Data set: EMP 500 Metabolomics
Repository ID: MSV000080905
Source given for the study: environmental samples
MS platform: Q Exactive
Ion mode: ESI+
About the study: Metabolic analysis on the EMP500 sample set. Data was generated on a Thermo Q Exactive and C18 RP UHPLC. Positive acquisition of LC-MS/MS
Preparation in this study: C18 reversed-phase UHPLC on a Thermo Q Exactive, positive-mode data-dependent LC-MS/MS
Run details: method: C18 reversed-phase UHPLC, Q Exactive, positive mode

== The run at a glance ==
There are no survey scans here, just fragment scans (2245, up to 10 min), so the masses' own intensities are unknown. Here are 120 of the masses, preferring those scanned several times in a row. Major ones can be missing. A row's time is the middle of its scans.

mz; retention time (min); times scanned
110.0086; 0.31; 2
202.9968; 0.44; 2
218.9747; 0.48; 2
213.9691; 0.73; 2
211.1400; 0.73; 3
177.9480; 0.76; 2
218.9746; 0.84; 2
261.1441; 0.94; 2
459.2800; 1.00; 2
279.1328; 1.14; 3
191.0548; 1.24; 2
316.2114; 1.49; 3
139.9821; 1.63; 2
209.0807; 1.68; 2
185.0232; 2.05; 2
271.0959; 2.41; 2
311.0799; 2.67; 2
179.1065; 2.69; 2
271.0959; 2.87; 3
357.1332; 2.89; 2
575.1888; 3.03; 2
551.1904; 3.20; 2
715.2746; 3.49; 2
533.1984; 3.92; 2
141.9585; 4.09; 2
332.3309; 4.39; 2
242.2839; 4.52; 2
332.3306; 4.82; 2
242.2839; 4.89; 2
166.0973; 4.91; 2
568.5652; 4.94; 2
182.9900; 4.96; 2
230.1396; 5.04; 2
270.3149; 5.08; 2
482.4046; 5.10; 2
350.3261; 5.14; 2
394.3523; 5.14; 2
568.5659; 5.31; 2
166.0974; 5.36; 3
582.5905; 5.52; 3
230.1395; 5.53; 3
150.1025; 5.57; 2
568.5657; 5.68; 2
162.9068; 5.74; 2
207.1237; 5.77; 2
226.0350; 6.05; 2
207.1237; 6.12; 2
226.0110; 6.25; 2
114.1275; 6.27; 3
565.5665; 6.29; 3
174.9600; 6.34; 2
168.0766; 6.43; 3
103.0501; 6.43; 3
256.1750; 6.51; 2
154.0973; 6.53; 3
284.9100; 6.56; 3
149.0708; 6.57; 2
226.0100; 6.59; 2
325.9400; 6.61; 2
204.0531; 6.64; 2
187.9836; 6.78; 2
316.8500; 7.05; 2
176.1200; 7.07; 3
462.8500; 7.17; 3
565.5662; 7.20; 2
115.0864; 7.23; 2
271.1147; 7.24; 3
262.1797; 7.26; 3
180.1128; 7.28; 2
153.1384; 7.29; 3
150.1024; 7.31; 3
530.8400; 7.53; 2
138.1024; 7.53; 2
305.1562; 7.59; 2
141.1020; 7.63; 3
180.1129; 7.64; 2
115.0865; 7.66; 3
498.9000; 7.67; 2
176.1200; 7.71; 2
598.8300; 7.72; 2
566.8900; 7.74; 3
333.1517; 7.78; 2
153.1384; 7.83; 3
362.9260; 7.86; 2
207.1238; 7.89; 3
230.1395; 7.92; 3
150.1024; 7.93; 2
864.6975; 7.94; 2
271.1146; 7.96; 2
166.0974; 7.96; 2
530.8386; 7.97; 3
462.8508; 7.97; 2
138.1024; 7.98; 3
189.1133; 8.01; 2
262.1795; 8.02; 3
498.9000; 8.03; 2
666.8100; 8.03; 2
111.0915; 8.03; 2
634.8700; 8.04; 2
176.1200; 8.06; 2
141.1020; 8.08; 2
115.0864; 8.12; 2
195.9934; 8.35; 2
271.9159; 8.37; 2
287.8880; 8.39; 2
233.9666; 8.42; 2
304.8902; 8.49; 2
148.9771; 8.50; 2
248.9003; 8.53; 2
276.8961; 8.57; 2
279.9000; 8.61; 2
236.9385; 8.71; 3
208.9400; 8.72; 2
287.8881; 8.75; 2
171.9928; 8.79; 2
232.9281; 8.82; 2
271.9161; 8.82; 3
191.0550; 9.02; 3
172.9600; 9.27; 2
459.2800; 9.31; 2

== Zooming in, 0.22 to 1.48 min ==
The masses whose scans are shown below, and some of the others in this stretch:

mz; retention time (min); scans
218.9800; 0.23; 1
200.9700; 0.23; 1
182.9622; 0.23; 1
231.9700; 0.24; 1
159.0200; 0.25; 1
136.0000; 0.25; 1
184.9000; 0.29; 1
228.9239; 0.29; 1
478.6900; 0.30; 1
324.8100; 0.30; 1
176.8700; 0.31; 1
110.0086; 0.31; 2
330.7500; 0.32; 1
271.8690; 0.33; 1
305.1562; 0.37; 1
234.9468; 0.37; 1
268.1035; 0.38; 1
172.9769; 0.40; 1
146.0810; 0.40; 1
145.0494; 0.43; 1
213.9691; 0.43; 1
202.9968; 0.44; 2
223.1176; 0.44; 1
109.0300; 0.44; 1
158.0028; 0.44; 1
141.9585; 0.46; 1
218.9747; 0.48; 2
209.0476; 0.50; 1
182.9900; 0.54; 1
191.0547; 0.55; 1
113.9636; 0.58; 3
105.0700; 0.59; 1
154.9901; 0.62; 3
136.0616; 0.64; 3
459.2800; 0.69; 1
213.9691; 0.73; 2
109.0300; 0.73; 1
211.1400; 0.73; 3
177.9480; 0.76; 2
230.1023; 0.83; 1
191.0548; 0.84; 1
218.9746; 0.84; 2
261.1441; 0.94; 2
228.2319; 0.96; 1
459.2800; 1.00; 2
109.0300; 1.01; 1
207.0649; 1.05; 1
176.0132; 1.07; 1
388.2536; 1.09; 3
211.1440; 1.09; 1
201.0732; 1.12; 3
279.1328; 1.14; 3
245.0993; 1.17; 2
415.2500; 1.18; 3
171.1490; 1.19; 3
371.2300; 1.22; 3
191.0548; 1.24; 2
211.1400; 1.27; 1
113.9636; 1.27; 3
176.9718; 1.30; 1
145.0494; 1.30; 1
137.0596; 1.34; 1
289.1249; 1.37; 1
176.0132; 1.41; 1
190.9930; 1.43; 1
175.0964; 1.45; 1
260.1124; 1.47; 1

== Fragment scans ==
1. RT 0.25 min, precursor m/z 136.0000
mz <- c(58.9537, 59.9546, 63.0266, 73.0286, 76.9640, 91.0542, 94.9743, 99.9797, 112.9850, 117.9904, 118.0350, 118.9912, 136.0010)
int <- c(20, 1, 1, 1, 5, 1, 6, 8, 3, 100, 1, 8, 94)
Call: The ion is C4H3NNaO3+. May be an in-source fragment. Confidence 0.92.
Fragment ions: 136.0010 C4H3NNaO3+ (precursor); 117.9904 C4HNNaO2+ (H2O lost); 94.9743 C2NaO3+ (C2H3N lost)

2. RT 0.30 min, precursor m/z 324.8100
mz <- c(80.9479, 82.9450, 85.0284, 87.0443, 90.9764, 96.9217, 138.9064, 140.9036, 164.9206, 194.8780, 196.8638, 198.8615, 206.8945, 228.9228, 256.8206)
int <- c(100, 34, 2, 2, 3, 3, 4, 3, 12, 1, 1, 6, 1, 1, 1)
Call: Likely inorganic or metal-containing ion. Confidence 0.80.

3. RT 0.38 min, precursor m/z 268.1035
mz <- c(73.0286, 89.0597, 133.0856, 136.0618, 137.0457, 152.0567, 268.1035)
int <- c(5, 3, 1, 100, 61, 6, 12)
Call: Adenosine, Nc1ncnc2c1ncn2C1OC(CO)C(O)C1O; C10H13N5O4, [M+H]+. No standard was run. Confidence 0.91.
Fragment ions: 268.1035 C10H14N5O4+ (precursor); 152.0567 C5H6N5O+; 137.0457 C5H5N4O+; 136.0618 C5H6N5+ protonated adenine; 73.0286 C3H5O2+
Ranked candidates for C10H13N5O4 [M+H]+: Adenosine, Nc1ncnc2c1ncn2C1OC(CO)C(O)C1O (91%); not listed (9%)

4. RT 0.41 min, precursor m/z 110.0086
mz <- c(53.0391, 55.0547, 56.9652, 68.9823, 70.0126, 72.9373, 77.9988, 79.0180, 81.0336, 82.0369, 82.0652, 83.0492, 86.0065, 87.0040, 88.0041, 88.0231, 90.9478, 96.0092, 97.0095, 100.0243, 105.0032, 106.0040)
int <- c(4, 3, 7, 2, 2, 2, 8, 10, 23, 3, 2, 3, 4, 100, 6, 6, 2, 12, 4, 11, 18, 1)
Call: Reads as magnesium adduct ion (MgC3H4NO2+). This scan alone may not settle the call. Confidence 0.92.

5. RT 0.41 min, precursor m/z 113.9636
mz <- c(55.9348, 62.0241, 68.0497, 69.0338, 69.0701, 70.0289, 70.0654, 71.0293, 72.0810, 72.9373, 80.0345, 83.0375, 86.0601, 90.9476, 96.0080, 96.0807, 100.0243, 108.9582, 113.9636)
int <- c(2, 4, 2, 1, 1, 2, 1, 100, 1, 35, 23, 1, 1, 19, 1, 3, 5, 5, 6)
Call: Reads as iron adduct ion (FeC2H4NO+). This scan alone may not settle the call. Confidence 0.95.

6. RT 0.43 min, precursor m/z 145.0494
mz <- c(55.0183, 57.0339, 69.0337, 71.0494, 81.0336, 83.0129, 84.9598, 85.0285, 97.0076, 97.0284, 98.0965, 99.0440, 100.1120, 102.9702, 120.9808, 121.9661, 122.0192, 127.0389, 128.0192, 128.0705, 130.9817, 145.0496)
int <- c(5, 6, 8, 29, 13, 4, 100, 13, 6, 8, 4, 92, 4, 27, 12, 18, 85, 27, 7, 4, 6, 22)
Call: Ion formula probably C6H9O4+. Some main peaks are unassigned, so the spectrum may be mixed.

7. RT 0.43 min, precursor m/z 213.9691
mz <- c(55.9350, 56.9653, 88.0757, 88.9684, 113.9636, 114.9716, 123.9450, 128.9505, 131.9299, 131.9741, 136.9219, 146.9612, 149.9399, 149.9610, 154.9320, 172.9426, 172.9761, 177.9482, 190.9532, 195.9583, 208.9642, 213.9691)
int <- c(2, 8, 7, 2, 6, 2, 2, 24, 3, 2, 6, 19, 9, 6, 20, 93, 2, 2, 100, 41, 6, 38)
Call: Likely inorganic or metal-containing ion. Confidence 0.80.

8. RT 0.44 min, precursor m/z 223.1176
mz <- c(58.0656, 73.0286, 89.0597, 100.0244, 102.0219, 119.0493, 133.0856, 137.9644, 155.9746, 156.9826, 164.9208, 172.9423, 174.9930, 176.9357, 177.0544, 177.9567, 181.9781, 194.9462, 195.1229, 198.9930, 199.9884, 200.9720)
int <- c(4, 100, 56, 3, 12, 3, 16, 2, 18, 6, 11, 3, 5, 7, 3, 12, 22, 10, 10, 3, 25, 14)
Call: Tentatively 2-[2-[2-(2-hydroxyethoxy)ethoxy]ethoxy]ethyl formate, O=COCCOCCOCCOCCO or a related isomer (C9H18O6, [M+H]+). Confidence 0.51.
Fragment ions: 195.1229 C8H19O5+ (CO lost); 133.0856 C6H13O3+ (C3H6O3 lost); 89.0597 C4H9O2+; 73.0286 C3H5O2+
Ranked candidates for C9H18O6 [M+H]+: 2-[2-[2-(2-hydroxyethoxy)ethoxy]ethoxy]ethyl formate, O=COCCOCCOCCOCCO (42%); not listed (58%)

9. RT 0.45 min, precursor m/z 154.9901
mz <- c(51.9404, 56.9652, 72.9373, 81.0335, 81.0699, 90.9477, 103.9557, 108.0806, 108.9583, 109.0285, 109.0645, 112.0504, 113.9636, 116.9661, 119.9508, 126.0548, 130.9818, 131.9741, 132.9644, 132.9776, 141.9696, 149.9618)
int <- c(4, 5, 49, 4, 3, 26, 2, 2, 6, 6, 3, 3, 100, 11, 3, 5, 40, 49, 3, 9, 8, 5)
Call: Likely inorganic or metal-containing ion. Confidence 0.80.

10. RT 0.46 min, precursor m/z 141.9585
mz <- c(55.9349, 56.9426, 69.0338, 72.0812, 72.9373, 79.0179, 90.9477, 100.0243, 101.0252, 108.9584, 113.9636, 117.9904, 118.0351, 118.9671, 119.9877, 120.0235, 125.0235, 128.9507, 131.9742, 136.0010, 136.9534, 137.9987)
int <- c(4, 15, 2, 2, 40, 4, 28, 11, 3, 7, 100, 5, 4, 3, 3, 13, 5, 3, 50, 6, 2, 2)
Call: Likely inorganic or metal-containing ion. Confidence 0.80.

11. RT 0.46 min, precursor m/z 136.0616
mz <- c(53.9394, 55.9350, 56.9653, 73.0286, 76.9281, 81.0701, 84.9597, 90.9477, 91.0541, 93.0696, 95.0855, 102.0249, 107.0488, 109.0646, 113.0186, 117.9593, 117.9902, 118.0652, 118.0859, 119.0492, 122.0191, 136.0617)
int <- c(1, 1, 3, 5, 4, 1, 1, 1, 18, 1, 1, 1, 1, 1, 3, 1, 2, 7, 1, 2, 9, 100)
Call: Ion formula probably C5H6N5+. This scan alone may not settle the call.

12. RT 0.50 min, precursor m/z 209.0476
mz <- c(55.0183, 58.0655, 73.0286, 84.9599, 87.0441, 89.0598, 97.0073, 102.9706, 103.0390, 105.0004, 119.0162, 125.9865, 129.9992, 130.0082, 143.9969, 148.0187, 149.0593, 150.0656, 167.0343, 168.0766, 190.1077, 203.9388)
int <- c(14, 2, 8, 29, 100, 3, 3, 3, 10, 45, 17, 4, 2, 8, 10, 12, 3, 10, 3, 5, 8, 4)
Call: C7H13O5S+; most likely C7H12O5S as [M+H]+. No structure assigned. Confidence 0.94.
Fragment ions: 119.0162 C4H7O2S+ (C3H6O3 lost); 105.0004 C3H5O2S+; 103.0390 C4H7O3+; 87.0441 C4H7O2+; 73.0286 C3H5O2+; 55.0183 C3H3O+
Ranked candidates for C7H12O5S [M+H]+: COC(=O)CCS(=O)CCC(=O)O (in silico) (20%); not listed (80%)

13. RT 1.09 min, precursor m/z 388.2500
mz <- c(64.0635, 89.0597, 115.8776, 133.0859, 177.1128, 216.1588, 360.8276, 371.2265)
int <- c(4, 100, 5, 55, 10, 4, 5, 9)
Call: Precursor ion composition C20H38NO4S+; no structure assigned.
Fragment ions: 371.2265 C20H35O4S+ (NH3 lost); 216.1588 C11H22NO3+

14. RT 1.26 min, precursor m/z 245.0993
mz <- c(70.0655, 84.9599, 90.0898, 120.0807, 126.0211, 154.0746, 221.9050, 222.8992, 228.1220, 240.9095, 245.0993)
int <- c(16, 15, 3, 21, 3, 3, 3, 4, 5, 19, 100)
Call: Likely inorganic or metal-containing ion. This scan alone may not settle the call. Confidence 0.78.

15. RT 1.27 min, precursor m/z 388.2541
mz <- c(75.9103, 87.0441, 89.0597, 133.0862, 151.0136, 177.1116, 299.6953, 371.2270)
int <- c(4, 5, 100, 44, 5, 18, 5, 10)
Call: [M+NH4]+ of C16H34O9, probably Octaethylene glycol, OCCOCCOCCOCCOCCOCCOCCOCCO. Confidence 0.78. Class: Organooxygen compounds.
Fragment ions: 371.2270 C16H35O9+ (NH3 lost); 177.1116 C8H17O4+ from *CCOCCOCCOCCO; 133.0862 C6H13O3+ from *CCOCCOCCO; 89.0597 C4H9O2+ from *CCOCCO; 87.0441 C4H7O2+
Ranked candidates for C16H34O9 [M+NH4]+: Octaethylene glycol, OCCOCCOCCOCCOCCOCCOCCOCCO (78%); not listed (22%)

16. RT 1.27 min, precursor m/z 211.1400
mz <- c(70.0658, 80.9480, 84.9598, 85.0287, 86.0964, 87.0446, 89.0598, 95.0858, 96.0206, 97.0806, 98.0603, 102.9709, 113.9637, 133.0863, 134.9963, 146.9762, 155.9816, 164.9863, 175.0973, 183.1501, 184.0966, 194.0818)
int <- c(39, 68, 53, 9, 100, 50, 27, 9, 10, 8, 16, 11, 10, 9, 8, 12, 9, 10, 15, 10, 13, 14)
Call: Low-mass fragments fit 89.0598 C4H9O2+, 86.0964 C5H12N+. Often a marker: 89.0598 (polyethylene glycol unit), 86.0964 (leucine or isoleucine immonium); isomers are possible. No confident formula. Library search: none.

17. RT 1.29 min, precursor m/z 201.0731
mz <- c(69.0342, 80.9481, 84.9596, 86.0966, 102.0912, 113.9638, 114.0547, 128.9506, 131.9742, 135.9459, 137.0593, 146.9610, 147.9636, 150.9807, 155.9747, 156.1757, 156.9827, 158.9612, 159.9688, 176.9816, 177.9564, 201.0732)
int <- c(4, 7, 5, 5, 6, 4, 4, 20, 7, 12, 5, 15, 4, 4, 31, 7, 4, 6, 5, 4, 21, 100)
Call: Likely inorganic or metal-containing ion. Confidence 0.80.

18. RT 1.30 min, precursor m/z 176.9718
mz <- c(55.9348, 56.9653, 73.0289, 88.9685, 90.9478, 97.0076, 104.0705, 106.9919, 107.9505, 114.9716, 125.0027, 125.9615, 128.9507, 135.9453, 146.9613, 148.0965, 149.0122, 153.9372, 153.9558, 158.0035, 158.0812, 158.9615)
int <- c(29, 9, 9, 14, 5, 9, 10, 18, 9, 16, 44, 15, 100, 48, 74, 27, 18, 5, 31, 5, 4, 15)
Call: Likely inorganic or metal-containing ion. Confidence 0.80.

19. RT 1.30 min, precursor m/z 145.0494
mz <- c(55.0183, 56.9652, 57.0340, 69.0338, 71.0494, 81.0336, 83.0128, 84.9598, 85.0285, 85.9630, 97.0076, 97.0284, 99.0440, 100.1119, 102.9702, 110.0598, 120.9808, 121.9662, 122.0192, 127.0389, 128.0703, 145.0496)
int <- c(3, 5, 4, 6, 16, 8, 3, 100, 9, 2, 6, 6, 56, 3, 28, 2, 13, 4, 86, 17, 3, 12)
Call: Ion formula probably C6H9O4+. Some main peaks are unassigned, so the spectrum may be mixed.

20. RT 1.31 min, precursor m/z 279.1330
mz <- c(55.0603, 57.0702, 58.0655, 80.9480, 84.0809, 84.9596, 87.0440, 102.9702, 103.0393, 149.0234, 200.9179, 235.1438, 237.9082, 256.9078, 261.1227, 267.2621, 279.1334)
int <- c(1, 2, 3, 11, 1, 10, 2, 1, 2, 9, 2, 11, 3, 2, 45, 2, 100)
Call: Ion formula probably C14H19N2O4+. This spectrum alone may not be enough to confirm it. Confidence 0.72.
Fragment ions: 279.1334 C14H19N2O4+ (precursor); 261.1227 C14H17N2O3+ (H2O lost); 235.1438 C13H19N2O2+ (CO2 lost); 149.0234 C8H5O3+; 103.0393 C4H7O3+; 87.0440 C4H7O2+; 58.0655 C3H8N+; 57.0702 C4H9+

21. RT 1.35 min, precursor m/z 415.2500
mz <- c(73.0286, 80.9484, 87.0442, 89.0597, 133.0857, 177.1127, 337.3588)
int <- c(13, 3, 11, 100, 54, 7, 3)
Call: Candidate ion formulas, none certain: C22H39O5S+, score 0.79. If right, neutral C22H38O5S, [M+H]+. If C22H39O5S+: assigned ions: 87.0442 C4H7O2+, 73.0286 C3H5O2+. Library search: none.

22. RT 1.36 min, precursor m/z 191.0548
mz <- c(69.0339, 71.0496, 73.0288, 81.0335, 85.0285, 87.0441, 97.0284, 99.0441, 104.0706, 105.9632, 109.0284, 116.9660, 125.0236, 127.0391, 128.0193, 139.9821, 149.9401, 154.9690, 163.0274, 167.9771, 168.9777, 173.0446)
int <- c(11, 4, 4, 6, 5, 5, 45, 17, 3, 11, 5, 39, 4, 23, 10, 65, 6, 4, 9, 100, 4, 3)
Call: The ion is C7H11O6+. Some main peaks are unassigned, so the spectrum may be mixed.

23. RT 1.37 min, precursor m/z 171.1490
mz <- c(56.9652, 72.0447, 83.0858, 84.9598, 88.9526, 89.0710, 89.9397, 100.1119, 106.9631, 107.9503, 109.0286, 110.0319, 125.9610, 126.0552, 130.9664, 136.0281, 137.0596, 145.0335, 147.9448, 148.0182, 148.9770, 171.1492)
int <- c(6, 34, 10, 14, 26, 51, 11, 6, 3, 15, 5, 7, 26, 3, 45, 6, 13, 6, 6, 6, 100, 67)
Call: Ion formula probably C9H19N2O+. Some main peaks are unassigned, so the spectrum may be mixed.

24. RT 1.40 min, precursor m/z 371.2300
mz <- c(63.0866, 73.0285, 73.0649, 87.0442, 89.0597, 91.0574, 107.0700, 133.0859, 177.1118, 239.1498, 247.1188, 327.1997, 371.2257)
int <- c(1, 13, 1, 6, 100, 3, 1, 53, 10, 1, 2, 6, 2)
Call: [M+H]+ of C16H34O9; probably Octaethylene glycol, OCCOCCOCCOCCOCCOCCOCCOCCO or a near isomer. Confidence 0.77.
Fragment ions: 371.2257 C16H35O9+ (precursor); 327.1997 C14H31O8+ (C2H4O lost); 177.1118 C8H17O4+; 133.0859 C6H13O3+; 89.0597 C4H9O2+; 87.0442 C4H7O2+; 73.0285 C3H5O2+
Ranked candidates for C16H34O9 [M+H]+: Octaethylene glycol, OCCOCCOCCOCCOCCOCCOCCOCCO (46%); not listed (54%)

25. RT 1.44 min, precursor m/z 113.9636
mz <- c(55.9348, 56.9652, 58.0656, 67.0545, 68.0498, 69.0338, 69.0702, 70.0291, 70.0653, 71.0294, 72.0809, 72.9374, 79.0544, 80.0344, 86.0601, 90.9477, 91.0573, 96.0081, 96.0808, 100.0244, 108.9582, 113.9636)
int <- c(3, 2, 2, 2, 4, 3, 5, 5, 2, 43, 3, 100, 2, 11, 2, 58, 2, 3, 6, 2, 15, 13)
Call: Reads as iron adduct ion (FeC2H4NO+). Confidence 0.97.

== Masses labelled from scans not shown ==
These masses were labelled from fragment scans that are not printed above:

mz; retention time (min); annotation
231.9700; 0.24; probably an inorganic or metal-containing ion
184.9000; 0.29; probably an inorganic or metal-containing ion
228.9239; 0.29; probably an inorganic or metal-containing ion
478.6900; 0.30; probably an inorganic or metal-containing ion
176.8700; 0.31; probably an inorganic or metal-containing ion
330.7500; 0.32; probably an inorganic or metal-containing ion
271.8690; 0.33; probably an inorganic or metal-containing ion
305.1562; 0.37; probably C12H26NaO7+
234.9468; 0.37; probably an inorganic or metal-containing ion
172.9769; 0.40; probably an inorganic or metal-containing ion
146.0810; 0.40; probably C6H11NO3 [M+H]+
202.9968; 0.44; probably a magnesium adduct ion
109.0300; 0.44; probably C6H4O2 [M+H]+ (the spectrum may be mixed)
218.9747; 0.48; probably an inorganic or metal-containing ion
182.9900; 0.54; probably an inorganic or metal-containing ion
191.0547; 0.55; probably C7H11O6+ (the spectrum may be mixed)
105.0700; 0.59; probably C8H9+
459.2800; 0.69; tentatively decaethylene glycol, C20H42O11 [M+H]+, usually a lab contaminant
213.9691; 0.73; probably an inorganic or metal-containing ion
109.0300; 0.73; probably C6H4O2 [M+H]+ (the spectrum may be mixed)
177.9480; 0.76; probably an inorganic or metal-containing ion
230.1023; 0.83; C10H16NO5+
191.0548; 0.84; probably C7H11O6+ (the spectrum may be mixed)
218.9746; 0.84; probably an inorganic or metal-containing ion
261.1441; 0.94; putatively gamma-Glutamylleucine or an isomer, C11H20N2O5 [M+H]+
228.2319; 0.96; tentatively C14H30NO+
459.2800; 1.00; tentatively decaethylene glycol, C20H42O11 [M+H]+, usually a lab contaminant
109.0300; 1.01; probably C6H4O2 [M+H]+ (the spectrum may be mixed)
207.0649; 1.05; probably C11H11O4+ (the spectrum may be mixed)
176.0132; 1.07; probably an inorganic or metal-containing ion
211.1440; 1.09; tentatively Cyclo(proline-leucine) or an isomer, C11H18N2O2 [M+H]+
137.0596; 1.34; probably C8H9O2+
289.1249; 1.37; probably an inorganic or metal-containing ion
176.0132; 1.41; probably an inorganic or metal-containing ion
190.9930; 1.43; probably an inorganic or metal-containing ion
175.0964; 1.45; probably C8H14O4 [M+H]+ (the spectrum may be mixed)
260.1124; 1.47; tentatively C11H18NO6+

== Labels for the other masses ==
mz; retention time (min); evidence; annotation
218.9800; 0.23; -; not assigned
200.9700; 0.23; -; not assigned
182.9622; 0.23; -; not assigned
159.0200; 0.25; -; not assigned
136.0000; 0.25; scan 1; probably C4H3NNaO3+
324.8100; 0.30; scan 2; probably an inorganic or metal-containing ion
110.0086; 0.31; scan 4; probably a magnesium adduct ion
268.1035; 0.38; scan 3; Adenosine, C10H13N5O4 [M+H]+
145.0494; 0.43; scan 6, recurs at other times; tentatively C6H9O4+ (the spectrum may be mixed) (perhaps background, or a peak's tail)
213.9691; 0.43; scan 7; probably an inorganic or metal-containing ion
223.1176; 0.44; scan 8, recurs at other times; tentatively 2-[2-[2-(2-hydroxyethoxy)ethoxy]ethoxy]ethyl formate or an isomer, C9H18O6 [M+H]+, usually a lab contaminant (perhaps background, or a peak's tail)
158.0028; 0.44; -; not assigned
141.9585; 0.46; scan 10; probably an inorganic or metal-containing ion
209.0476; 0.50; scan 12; probably C7H12O5S [M+H]+
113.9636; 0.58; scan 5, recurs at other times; probably an iron adduct ion (perhaps background, or a peak's tail)
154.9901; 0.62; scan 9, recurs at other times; probably an inorganic or metal-containing ion (perhaps background, or a peak's tail)
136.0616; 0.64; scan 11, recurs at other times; tentatively C5H6N5+ (perhaps background, or a peak's tail)
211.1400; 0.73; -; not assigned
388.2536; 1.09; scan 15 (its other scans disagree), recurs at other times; likely Octaethylene glycol, C16H34O9 [M+NH4]+, usually a lab contaminant (perhaps background, or a peak's tail)
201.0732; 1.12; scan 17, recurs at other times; probably an inorganic or metal-containing ion (perhaps background, or a peak's tail)
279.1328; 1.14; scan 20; tentatively C14H19N2O4+
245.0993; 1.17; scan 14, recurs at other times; probably an inorganic or metal-containing ion (perhaps background, or a peak's tail)
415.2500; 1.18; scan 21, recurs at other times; not assigned (perhaps background, or a peak's tail)
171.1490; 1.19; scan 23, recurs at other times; tentatively C9H19N2O+ (the spectrum may be mixed) (perhaps background, or a peak's tail)
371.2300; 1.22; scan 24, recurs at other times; likely Octaethylene glycol or an isomer, C16H34O9 [M+H]+, usually a lab contaminant (perhaps background, or a peak's tail)
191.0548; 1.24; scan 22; probably C7H11O6+ (the spectrum may be mixed)
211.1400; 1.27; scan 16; not assigned
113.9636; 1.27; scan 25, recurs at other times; probably an iron adduct ion (perhaps background, or a peak's tail)
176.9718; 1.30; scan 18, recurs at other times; probably an inorganic or metal-containing ion (perhaps background, or a peak's tail)
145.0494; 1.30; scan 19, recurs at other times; tentatively C6H9O4+ (the spectrum may be mixed) (perhaps background, or a peak's tail)